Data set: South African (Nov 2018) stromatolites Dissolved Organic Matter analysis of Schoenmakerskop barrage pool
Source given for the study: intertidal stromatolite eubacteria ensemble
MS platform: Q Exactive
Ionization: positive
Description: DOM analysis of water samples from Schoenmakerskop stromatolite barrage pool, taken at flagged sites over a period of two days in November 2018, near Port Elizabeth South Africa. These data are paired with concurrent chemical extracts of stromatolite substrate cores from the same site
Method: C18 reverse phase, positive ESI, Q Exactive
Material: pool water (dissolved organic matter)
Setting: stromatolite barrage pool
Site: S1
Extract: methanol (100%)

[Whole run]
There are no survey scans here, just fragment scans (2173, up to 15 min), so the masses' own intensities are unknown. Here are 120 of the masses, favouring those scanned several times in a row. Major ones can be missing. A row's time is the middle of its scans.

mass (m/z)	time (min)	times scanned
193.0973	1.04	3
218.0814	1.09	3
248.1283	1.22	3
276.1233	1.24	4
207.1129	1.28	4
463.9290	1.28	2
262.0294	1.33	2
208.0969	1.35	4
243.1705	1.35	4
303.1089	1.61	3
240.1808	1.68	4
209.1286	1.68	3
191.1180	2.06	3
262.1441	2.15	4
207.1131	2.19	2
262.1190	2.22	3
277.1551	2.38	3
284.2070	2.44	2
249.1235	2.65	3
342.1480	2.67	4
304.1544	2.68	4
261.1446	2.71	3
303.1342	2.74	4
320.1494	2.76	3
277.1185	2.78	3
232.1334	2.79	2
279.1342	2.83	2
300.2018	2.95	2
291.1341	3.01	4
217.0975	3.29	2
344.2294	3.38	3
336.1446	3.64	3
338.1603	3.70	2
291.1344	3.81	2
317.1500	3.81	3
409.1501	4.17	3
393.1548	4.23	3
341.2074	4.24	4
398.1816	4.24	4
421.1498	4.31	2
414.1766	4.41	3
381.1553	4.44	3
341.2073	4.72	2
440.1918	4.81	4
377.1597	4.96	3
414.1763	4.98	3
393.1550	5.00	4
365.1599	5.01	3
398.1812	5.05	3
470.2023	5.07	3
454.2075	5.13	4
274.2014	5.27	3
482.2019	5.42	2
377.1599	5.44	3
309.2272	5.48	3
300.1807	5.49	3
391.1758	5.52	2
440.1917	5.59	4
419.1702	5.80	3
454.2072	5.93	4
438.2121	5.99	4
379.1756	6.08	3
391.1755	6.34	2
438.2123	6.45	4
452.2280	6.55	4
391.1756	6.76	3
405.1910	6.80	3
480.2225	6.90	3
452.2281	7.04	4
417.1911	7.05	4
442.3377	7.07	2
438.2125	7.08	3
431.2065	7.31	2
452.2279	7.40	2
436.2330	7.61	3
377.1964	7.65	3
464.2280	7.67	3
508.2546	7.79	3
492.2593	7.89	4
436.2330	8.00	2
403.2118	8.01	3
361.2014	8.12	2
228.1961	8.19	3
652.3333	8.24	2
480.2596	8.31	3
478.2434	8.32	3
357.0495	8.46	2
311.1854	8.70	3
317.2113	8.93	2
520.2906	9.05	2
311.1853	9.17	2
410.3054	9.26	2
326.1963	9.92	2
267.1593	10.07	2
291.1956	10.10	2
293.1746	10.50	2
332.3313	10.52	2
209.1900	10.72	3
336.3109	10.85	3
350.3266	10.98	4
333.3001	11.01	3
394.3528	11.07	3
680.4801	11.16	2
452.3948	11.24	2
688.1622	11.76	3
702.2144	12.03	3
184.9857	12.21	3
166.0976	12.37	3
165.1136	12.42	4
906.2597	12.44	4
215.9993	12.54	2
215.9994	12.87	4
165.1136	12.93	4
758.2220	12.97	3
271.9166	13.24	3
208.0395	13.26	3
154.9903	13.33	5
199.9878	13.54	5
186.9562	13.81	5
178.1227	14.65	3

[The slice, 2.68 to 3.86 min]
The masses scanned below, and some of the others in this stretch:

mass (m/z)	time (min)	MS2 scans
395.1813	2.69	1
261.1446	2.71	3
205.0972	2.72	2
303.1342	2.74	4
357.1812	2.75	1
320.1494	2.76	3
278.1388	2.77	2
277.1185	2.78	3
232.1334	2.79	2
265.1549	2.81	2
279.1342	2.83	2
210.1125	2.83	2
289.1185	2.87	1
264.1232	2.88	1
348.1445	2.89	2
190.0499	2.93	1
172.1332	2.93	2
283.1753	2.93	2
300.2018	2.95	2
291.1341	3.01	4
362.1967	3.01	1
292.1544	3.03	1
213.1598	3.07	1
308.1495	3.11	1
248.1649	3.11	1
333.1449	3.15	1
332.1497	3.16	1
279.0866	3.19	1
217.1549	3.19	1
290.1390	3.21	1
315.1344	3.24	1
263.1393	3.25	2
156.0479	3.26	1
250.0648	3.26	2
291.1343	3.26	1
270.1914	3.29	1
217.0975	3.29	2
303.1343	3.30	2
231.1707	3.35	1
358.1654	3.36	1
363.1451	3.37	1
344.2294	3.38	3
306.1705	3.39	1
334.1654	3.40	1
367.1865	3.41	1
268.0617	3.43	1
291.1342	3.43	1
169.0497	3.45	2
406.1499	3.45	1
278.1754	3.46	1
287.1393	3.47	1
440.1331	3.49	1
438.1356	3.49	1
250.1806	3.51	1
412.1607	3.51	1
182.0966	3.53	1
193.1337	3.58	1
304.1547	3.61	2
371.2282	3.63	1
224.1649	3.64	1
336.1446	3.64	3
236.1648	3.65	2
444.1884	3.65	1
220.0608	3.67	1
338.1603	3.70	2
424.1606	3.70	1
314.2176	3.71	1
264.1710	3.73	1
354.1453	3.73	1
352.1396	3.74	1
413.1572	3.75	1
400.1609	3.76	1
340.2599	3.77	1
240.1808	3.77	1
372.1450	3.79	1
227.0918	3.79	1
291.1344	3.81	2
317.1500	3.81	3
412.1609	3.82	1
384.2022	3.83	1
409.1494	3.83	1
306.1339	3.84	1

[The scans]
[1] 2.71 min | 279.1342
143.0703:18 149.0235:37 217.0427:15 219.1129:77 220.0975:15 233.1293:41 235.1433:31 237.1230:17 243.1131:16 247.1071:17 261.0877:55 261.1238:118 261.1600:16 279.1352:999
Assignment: Likely formula C14H18N2O4 ([M+H]+, ion C14H19N2O4+). (p = 0.72).
Peaks:
279.1352 = precursor
261.1238 = C14H17N2O3+ (H2O lost)
247.1071 = C13H15N2O3+ (CH4O lost)
243.1131 = C14H15N2O2+ (2 H2O lost)
237.1230 = C12H17N2O3+ (C2H2O lost)
235.1433 = C13H19N2O2+ (CO2 lost)
233.1293 = C13H17N2O2+ (CH2O2 lost)
220.0975 = C12H14NO3+ (C2H5NO lost)
219.1129 = C12H15N2O2+ (C2H4O2 lost)
149.0235 = C8H5O3+
143.0703 = C7H11O3+

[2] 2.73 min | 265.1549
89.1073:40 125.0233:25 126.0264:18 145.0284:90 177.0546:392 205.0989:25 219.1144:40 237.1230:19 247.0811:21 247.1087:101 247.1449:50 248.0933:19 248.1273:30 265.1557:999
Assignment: [M+H]+ of C14H20N2O3, probably Feruloylputrescine, COc1cc(C=CC(=O)NCCCCN)ccc1O. (p = 0.73). Class: Cinnamic acids and derivatives.
Peaks:
265.1557 = precursor
248.1273 = C14H18NO3+ (NH3 lost)
247.1449 = C14H19N2O2+ (H2O lost)
237.1230 = C12H17N2O3+ (C2H4 lost)
177.0546 = C10H9O3+ feruloyl acylium
145.0284 = C9H5O2+
125.0233 = C6H5O3+
89.1073 = C4H13N2+ from *NCCCCN
Ranked candidates for C14H20N2O3 [M+H]+:
0.73 Feruloylputrescine, COc1cc(C=CC(=O)NCCCCN)ccc1O
0.03 COc1ccc(C=CC(=O)NCCCCN)cc1O
0.24 other

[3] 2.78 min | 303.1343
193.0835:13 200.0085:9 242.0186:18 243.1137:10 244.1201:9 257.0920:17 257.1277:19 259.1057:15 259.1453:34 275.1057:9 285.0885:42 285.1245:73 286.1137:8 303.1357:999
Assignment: Best ion formula, uncertain: C16H19N2O4+. This scan alone may not settle the call.

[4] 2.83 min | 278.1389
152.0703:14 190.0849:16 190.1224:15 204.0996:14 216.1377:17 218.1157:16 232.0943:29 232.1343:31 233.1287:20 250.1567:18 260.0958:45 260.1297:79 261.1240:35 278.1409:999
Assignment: Losses from the precursor: CH2O2 to 232.1343. Small ions: 152.0703 C8H10NO2+. No formula scored well. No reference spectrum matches.

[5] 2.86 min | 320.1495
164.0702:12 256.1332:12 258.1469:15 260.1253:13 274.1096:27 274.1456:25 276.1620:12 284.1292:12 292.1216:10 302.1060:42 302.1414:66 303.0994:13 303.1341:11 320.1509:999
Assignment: Likely formula C17H21NO5 ([M+H]+, ion C17H22NO5+).

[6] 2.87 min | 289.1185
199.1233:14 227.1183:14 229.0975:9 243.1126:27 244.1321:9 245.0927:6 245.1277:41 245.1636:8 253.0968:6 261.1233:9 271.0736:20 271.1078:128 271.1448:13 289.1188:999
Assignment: [M+H]+ of C15H16N2O4; a weak lead is Apaziquone, Cn1c(C=CCO)c(CO)c2c1C(=O)C=C(N1CC1)C2=O or something close to it. (p = 0.50).
Peaks:
289.1188 = precursor
271.1078 = C15H15N2O3+ (H2O lost)
261.1233 = C14H17N2O3+ (CO lost)
253.0968 = C15H13N2O2+ (2 H2O lost)
245.1277 = C14H17N2O2+ (CO2 lost)
245.0927 = C13H13N2O3+ (C2H4O lost)
243.1126 = C14H15N2O2+ (CH2O2 lost)
229.0975 = C13H13N2O2+ (C2H4O2 lost)
227.1183 = C14H15N2O+ (CH2O3 lost)
199.1233 = C13H15N2+ (C2H2O4 lost)
Ranked candidates for C15H16N2O4 [M+H]+:
0.27 Apaziquone, Cn1c(C=CCO)c(CO)c2c1C(=O)C=C(N1CC1)C2=O
0.04 CC1=NC(=Cc2[nH]c(C)c(C(=O)O)c2C)C(C)=C1C(=O)O
0.69 other

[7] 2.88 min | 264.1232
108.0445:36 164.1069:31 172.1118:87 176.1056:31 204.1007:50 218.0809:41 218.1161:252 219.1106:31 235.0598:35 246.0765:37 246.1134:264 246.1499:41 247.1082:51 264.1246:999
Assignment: Losses from the precursor: H2O to 246.1134, C2H6O to 218.0809. Small ions: 172.1118 C12H14N+, 164.1069 C10H14NO+, 108.0445 C6H6NO+. No formula scored well. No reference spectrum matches.

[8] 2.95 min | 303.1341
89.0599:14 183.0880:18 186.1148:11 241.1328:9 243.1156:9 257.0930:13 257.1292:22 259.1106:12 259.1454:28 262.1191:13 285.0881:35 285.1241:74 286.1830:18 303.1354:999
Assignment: The ion is C16H19N2O4+. (p = 0.95).
Peaks:
303.1354 = precursor
285.1241 = C16H17N2O3+ (H2O lost)
262.1191 = C15H18O4+•
257.1292 = C15H17N2O2+ (CH2O2 lost)
257.0930 = C14H13N2O3+ (C2H6O lost)
241.1328 = C15H17N2O+ (CH2O3 lost)
186.1148 = C12H14N2+•
183.0880 = C9H13NO3+•

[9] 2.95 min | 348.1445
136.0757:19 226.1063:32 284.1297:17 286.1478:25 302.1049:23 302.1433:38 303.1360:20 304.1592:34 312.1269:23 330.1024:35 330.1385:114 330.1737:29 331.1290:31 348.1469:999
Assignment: Small ions: 136.0757 C8H10NO+. Possible markers: 136.0757 (tyrosine immonium). No formula scored well. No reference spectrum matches.

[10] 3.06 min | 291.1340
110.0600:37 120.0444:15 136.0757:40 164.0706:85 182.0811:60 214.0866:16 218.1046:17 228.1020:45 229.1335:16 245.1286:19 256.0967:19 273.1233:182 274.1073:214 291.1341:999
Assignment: The ion is C15H19N2O4+. (p = 0.99).
Peaks:
291.1341 = precursor
274.1073 = C15H16NO4+ (NH3 lost)
273.1233 = C15H17N2O3+ (H2O lost)
256.0967 = C15H14NO3+ (H2O + NH3 lost)
245.1286 = C14H17N2O2+ (CH2O2 lost)
229.1335 = C14H17N2O+ (CH2O3 lost)
228.1020 = C14H14NO2+ (CH5NO2 lost)
214.0866 = C13H12NO2+ (C2H7NO2 lost)
182.0811 = C9H12NO3+
164.0706 = C9H10NO2+
136.0757 = C8H10NO+
120.0444 = C7H6NO+
110.0600 = C6H8NO+

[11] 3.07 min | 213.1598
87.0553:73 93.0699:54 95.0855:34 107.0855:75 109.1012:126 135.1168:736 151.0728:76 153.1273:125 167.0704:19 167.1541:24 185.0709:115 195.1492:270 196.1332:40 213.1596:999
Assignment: The ion is C11H21N2O2+. (p = 0.99).
Peaks:
213.1596 = precursor
196.1332 = C11H18NO2+ (NH3 lost)
195.1492 = C11H19N2O+ (H2O lost)
153.1273 = C10H17O+ (CH4N2O lost)
135.1168 = C10H15+ (CH6N2O2 lost)
109.1012 = C8H13+
107.0855 = C8H11+
95.0855 = C7H11+
93.0699 = C7H9+
87.0553 = C3H7N2O+

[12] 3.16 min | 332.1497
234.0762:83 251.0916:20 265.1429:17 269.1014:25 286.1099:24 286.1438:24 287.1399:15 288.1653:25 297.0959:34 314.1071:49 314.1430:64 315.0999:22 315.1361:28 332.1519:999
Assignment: Losses from the precursor: CH2O2 to 286.1438. No formula scored well. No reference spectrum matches.

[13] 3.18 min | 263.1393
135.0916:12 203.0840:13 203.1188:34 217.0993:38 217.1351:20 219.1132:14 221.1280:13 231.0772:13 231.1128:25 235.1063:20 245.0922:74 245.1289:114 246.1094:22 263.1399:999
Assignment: The ion is C14H19N2O3+.

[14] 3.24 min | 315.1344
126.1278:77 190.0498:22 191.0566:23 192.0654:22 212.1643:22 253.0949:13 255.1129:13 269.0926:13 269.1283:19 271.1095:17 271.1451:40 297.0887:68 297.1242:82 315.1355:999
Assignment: Best ion formula, uncertain: C17H19N2O4+. This ion alone may not settle the call.

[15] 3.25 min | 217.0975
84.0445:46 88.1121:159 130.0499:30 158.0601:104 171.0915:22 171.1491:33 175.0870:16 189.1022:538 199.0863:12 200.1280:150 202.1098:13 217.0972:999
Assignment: Likely formula C12H12N2O2 ([M+H]+, ion C12H13N2O2+). (p = 0.74).
Peaks:
217.0972 = precursor
189.1022 = C11H13N2O+ (CO lost)
171.0915 = C11H11N2+ (CH2O2 lost)
158.0601 = C10H8NO+ (C2H5NO lost)
84.0445 = C4H6NO+
Ranked candidates for C12H12N2O2 [M+H]+:
0.10 N-(1H-indol-3-ylmethyl)-2-oxopropanamide, CC(=O)C(=O)NCc1c[nH]c2ccccc12
0.06 CC(=O)N(C=O)Cc1c[nH]c2ccccc12 (in silico)
0.03 N-[2-(1H-indol-3-yl)ethyl]-2-oxoacetamide, O=CC(=O)NCCc1c[nH]c2ccccc12
0.81 other

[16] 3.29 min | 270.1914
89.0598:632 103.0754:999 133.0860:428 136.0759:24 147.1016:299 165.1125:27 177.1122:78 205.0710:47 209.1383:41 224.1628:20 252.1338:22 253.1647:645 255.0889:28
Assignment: C11H24O6, seen as [M+NH4]+; assigned to 2,5,8,11,14-Pentaoxahexadecan-16-ol, COCCOCCOCCOCCOCCO. (p = 0.95). Class: Organooxygen compounds.
Peaks:
253.1647 = C11H25O6+ (NH3 lost)
209.1383 = C9H21O5+ (C2H7NO lost)
177.1122 = C8H17O4+
147.1016 = C7H15O3+ from *CCOCCOCCOC
133.0860 = C6H13O3+
103.0754 = C5H11O2+ from *CCOCCOC
89.0598 = C4H9O2+
Ranked candidates for C11H24O6 [M+NH4]+:
0.95 2,5,8,11,14-Pentaoxahexadecan-16-ol, COCCOCCOCCOCCOCCO
0.05 other

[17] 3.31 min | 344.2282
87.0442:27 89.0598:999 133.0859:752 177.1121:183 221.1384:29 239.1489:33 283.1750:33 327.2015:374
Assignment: [M+NH4]+ of C14H30O8, probably heptaethylene glycol, OCCOCCOCCOCCOCCOCCOCCO. (p = 0.80). Class: Organooxygen compounds.
Peaks:
327.2015 = C14H31O8+ (NH3 lost)
177.1121 = C8H17O4+ from *CCOCCOCCOCCO
133.0859 = C6H13O3+ from *CCOCCOCCO
89.0598 = C4H9O2+ from *CCOCCO
Ranked candidates for C14H30O8 [M+NH4]+:
0.80 heptaethylene glycol, OCCOCCOCCOCCOCCOCCOCCO
0.20 other

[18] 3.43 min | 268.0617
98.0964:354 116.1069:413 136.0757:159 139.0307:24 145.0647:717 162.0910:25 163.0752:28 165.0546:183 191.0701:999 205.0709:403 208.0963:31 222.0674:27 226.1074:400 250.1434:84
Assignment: Small ions: 116.1069 C6H14NO+. No formula scored well. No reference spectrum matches.

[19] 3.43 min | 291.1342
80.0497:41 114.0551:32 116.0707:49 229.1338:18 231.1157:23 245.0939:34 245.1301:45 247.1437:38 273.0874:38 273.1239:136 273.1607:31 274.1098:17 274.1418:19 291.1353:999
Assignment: The ion is C15H19N2O4+. (p = 0.99).
Peaks:
291.1353 = precursor
273.1239 = C15H17N2O3+ (H2O lost)
247.1437 = C14H19N2O2+ (CO2 lost)
229.1338 = C14H17N2O+ (CH2O3 lost)
116.0707 = C5H10NO2+
114.0551 = C5H8NO2+
80.0497 = C5H6N+

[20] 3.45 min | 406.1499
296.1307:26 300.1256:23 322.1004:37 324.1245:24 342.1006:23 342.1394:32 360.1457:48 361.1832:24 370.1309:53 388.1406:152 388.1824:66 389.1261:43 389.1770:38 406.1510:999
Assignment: Likely formula C20H23NO8 ([M+H]+, ion C20H24NO8+).

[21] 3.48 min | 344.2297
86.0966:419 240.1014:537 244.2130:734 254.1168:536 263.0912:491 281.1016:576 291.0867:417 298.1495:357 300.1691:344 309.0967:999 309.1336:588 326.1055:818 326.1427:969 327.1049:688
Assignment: The ion is C15H30N5O4+. This scan alone may not settle the call.

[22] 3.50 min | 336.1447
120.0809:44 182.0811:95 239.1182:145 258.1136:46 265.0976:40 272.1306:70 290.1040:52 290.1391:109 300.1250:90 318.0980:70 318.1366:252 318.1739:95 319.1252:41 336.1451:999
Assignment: Best ion formula, uncertain: C17H22NO6+.

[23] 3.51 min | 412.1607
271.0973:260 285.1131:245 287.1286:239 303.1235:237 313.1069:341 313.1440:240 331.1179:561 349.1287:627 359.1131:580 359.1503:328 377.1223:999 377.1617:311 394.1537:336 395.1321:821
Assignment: Likely formula C19H22O9 ([M+NH4]+, ion C19H26NO9+). (p = 0.87).
Peaks:
377.1223 = C19H21O8+ (H2O + NH3 lost)
359.1131 = C19H19O7+ (2 H2O + NH3 lost)
349.1287 = C18H21O7+ (CH5NO2 lost)
331.1179 = C18H19O6+
313.1069 = C18H17O5+
303.1235 = C17H19O5+
287.1286 = C17H19O4+
271.0973 = C16H15O4+

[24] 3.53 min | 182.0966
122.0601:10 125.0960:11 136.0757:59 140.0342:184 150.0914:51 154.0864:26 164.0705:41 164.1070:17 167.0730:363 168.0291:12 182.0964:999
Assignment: Likely formula C13H11N ([M+H]+, ion C13H12N+). (p = 0.86).
Peaks:
182.0964 = precursor
167.0730 = C12H9N+•

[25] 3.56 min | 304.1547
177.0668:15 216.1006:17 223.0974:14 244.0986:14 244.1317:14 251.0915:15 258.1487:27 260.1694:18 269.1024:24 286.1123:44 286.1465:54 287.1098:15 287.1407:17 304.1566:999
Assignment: Losses from the precursor: CH2O2 to 258.1487. No formula scored well. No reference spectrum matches.

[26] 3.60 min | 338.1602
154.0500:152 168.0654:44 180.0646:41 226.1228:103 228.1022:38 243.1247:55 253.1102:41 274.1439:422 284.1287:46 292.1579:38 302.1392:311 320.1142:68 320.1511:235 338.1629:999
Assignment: Losses from the precursor: 2 H2O to 302.1392, 3 H2O to 284.1287, CH2O2 + H2O to 274.1439. Small ions: 168.0654 C8H10NO3+, 154.0500 C7H8NO3+. No formula scored well. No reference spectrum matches.

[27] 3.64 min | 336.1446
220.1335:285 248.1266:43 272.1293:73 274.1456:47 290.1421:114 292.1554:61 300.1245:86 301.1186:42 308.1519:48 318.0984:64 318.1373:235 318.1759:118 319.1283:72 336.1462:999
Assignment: Losses from the precursor: CO2 to 292.1554, CH2O2 + H2O to 272.1293. No formula scored well. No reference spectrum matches.

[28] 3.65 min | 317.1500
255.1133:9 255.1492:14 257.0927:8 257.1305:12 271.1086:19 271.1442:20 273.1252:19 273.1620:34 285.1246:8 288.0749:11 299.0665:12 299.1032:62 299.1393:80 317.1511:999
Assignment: The ion is C17H21N2O4+. This scan alone may not settle the call.

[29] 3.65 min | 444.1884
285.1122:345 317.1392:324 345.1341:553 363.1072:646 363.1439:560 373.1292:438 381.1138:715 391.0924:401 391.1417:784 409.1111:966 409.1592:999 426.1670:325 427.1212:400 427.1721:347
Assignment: The ion is C20H30NO10+. (p = 1.00).
Peaks:
373.1292 = C20H21O7+
363.1439 = C19H23O7+
363.1072 = C18H19O8+
345.1341 = C19H21O6+
317.1392 = C18H21O5+
285.1122 = C17H17O4+

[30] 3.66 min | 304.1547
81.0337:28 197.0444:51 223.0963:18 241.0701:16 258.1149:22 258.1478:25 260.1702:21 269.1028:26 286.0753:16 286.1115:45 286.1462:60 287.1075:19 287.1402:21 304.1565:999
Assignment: Small ions: 81.0337 C5H5O+. No formula scored well. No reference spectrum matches.

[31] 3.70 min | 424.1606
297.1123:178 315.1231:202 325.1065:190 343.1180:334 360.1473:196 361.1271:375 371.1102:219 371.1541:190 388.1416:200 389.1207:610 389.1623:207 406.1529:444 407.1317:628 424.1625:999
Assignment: Likely formula C20H22O9 ([M+NH4]+, ion C20H26NO9+). (p = 0.81).
Peaks:
424.1625 = precursor
361.1271 = C19H21O7+ (CH5NO2 lost)
343.1180 = C19H19O6+
325.1065 = C19H17O5+
315.1231 = C18H19O5+
297.1123 = C18H17O4+

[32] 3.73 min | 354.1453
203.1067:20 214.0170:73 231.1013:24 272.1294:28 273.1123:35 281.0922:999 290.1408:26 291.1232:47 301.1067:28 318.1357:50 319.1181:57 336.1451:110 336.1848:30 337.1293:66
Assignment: Tentative formulas, best first: C19H20N3O4+, score 0.27. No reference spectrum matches.

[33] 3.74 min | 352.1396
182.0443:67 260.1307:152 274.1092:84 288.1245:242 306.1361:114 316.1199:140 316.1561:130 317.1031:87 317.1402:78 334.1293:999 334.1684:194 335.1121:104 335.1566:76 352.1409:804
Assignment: The ion is C17H22NO7+. (p = 0.93).
Peaks:
352.1409 = precursor
335.1121 = C17H19O7+ (NH3 lost)
334.1293 = C17H20NO6+ (H2O lost)
182.0443 = C8H8NO4+

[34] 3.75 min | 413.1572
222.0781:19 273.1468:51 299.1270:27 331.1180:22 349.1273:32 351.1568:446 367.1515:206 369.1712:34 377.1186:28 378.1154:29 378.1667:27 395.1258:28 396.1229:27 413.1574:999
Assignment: Likely formula C21H26O7 ([M+Na]+, ion C21H26NaO7+). (p = 0.94).
Peaks:
413.1574 = precursor
367.1515 = C20H24NaO5+ (CH2O2 lost)
351.1568 = C20H24NaO4+ (CH2O3 lost)
349.1273 = C18H21O7+ (C3H5Na lost)
331.1180 = C18H19O6+ (C3H7NaO lost)
299.1270 = C18H19O4+
273.1468 = C15H22NaO3+

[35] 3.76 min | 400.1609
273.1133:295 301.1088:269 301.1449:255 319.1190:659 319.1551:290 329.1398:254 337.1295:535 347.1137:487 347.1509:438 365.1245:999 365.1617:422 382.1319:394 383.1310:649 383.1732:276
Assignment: Likely formula C18H22O9 ([M+NH4]+, ion C18H26NO9+).

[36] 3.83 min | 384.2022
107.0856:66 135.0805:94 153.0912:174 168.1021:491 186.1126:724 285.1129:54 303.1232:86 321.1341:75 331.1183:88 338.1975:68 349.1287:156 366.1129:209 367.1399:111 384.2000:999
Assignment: Likely formula C19H29NO7 ([M+H]+, ion C19H30NO7+). (p = 0.93).
Peaks:
384.2000 = precursor
321.1341 = C17H21O6+
303.1232 = C17H19O5+
285.1129 = C17H17O4+
186.1126 = C9H16NO3+
168.1021 = C9H14NO2+
153.0912 = C9H13O2+
135.0805 = C9H11O+
107.0856 = C8H11+

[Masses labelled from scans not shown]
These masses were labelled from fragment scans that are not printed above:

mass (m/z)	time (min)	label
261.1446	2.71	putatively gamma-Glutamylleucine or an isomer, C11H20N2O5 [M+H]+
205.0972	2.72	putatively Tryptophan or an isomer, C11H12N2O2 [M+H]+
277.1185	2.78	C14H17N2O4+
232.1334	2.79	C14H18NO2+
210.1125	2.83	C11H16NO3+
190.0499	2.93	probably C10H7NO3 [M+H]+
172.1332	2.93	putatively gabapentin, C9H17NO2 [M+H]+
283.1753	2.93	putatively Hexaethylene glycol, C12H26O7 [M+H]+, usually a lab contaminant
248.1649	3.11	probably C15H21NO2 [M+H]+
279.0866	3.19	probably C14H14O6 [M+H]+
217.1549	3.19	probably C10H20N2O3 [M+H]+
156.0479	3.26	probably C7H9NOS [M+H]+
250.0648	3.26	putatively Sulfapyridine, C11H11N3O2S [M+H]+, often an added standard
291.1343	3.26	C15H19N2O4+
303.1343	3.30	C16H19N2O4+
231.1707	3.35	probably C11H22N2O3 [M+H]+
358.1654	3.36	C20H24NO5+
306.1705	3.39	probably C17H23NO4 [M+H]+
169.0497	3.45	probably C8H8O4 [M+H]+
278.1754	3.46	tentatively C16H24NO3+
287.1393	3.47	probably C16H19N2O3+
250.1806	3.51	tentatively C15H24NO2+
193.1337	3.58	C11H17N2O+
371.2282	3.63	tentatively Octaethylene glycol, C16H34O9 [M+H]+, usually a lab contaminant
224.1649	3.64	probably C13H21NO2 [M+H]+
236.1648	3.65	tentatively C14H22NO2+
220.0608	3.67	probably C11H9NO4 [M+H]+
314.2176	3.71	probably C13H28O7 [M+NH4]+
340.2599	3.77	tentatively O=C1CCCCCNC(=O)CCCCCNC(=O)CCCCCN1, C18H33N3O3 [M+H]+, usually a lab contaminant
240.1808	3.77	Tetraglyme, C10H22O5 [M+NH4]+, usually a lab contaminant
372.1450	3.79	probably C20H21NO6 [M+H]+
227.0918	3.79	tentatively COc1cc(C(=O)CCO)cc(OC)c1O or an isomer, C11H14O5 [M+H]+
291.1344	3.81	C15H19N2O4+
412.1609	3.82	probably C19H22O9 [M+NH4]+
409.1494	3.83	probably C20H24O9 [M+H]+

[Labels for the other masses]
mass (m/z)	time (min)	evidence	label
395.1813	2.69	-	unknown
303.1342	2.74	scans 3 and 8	tentatively C16H19N2O4+
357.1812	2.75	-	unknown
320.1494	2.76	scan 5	probably C17H21NO5 [M+H]+
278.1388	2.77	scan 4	unknown
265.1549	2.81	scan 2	likely Feruloylputrescine, C14H20N2O3 [M+H]+
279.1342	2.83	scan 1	probably C14H18N2O4 [M+H]+
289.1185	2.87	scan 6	tentatively Apaziquone or an isomer, C15H16N2O4 [M+H]+
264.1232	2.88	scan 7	unknown
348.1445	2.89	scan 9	unknown
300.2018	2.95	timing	probably [M+NH4]+ of the molecule that gives 283.1753 (putatively Hexaethylene glycol), usually a lab contaminant
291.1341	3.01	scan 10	C15H19N2O4+
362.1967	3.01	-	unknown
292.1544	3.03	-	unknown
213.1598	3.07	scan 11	C11H21N2O2+
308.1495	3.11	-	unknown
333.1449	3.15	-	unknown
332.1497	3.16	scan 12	unknown
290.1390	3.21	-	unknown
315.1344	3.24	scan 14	tentatively C17H19N2O4+
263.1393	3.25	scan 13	probably C14H19N2O3+
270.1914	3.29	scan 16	2,5,8,11,14-Pentaoxahexadecan-16-ol, C11H24O6 [M+NH4]+, usually a lab contaminant
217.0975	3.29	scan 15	probably C12H12N2O2 [M+H]+
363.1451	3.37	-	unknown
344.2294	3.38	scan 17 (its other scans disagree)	likely heptaethylene glycol, C14H30O8 [M+NH4]+, usually a lab contaminant
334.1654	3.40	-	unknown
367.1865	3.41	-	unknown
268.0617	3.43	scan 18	unknown
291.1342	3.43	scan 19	C15H19N2O4+
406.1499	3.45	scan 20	probably C20H23NO8 [M+H]+
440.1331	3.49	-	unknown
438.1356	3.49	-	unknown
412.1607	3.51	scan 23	probably C19H22O9 [M+NH4]+
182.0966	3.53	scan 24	probably C13H11N [M+H]+
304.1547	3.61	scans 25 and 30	unknown
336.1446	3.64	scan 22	tentatively C17H22NO6+
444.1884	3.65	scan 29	C20H30NO10+
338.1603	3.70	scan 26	unknown
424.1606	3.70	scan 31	probably C20H22O9 [M+NH4]+
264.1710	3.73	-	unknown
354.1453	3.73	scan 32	unknown
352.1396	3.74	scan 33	C17H22NO7+
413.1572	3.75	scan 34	probably C21H26O7 [M+Na]+
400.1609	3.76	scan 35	probably C18H22O9 [M+NH4]+
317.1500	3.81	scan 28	probably C17H21N2O4+
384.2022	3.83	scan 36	probably C19H29NO7 [M+H]+
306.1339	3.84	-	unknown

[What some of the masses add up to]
- At 2.93 min, 2 masses probably come from one molecule, putatively Hexaethylene glycol (C12H26O7), usually a lab contaminant: 283.1753 [M+H]+ and 300.2018 [M+NH4]+.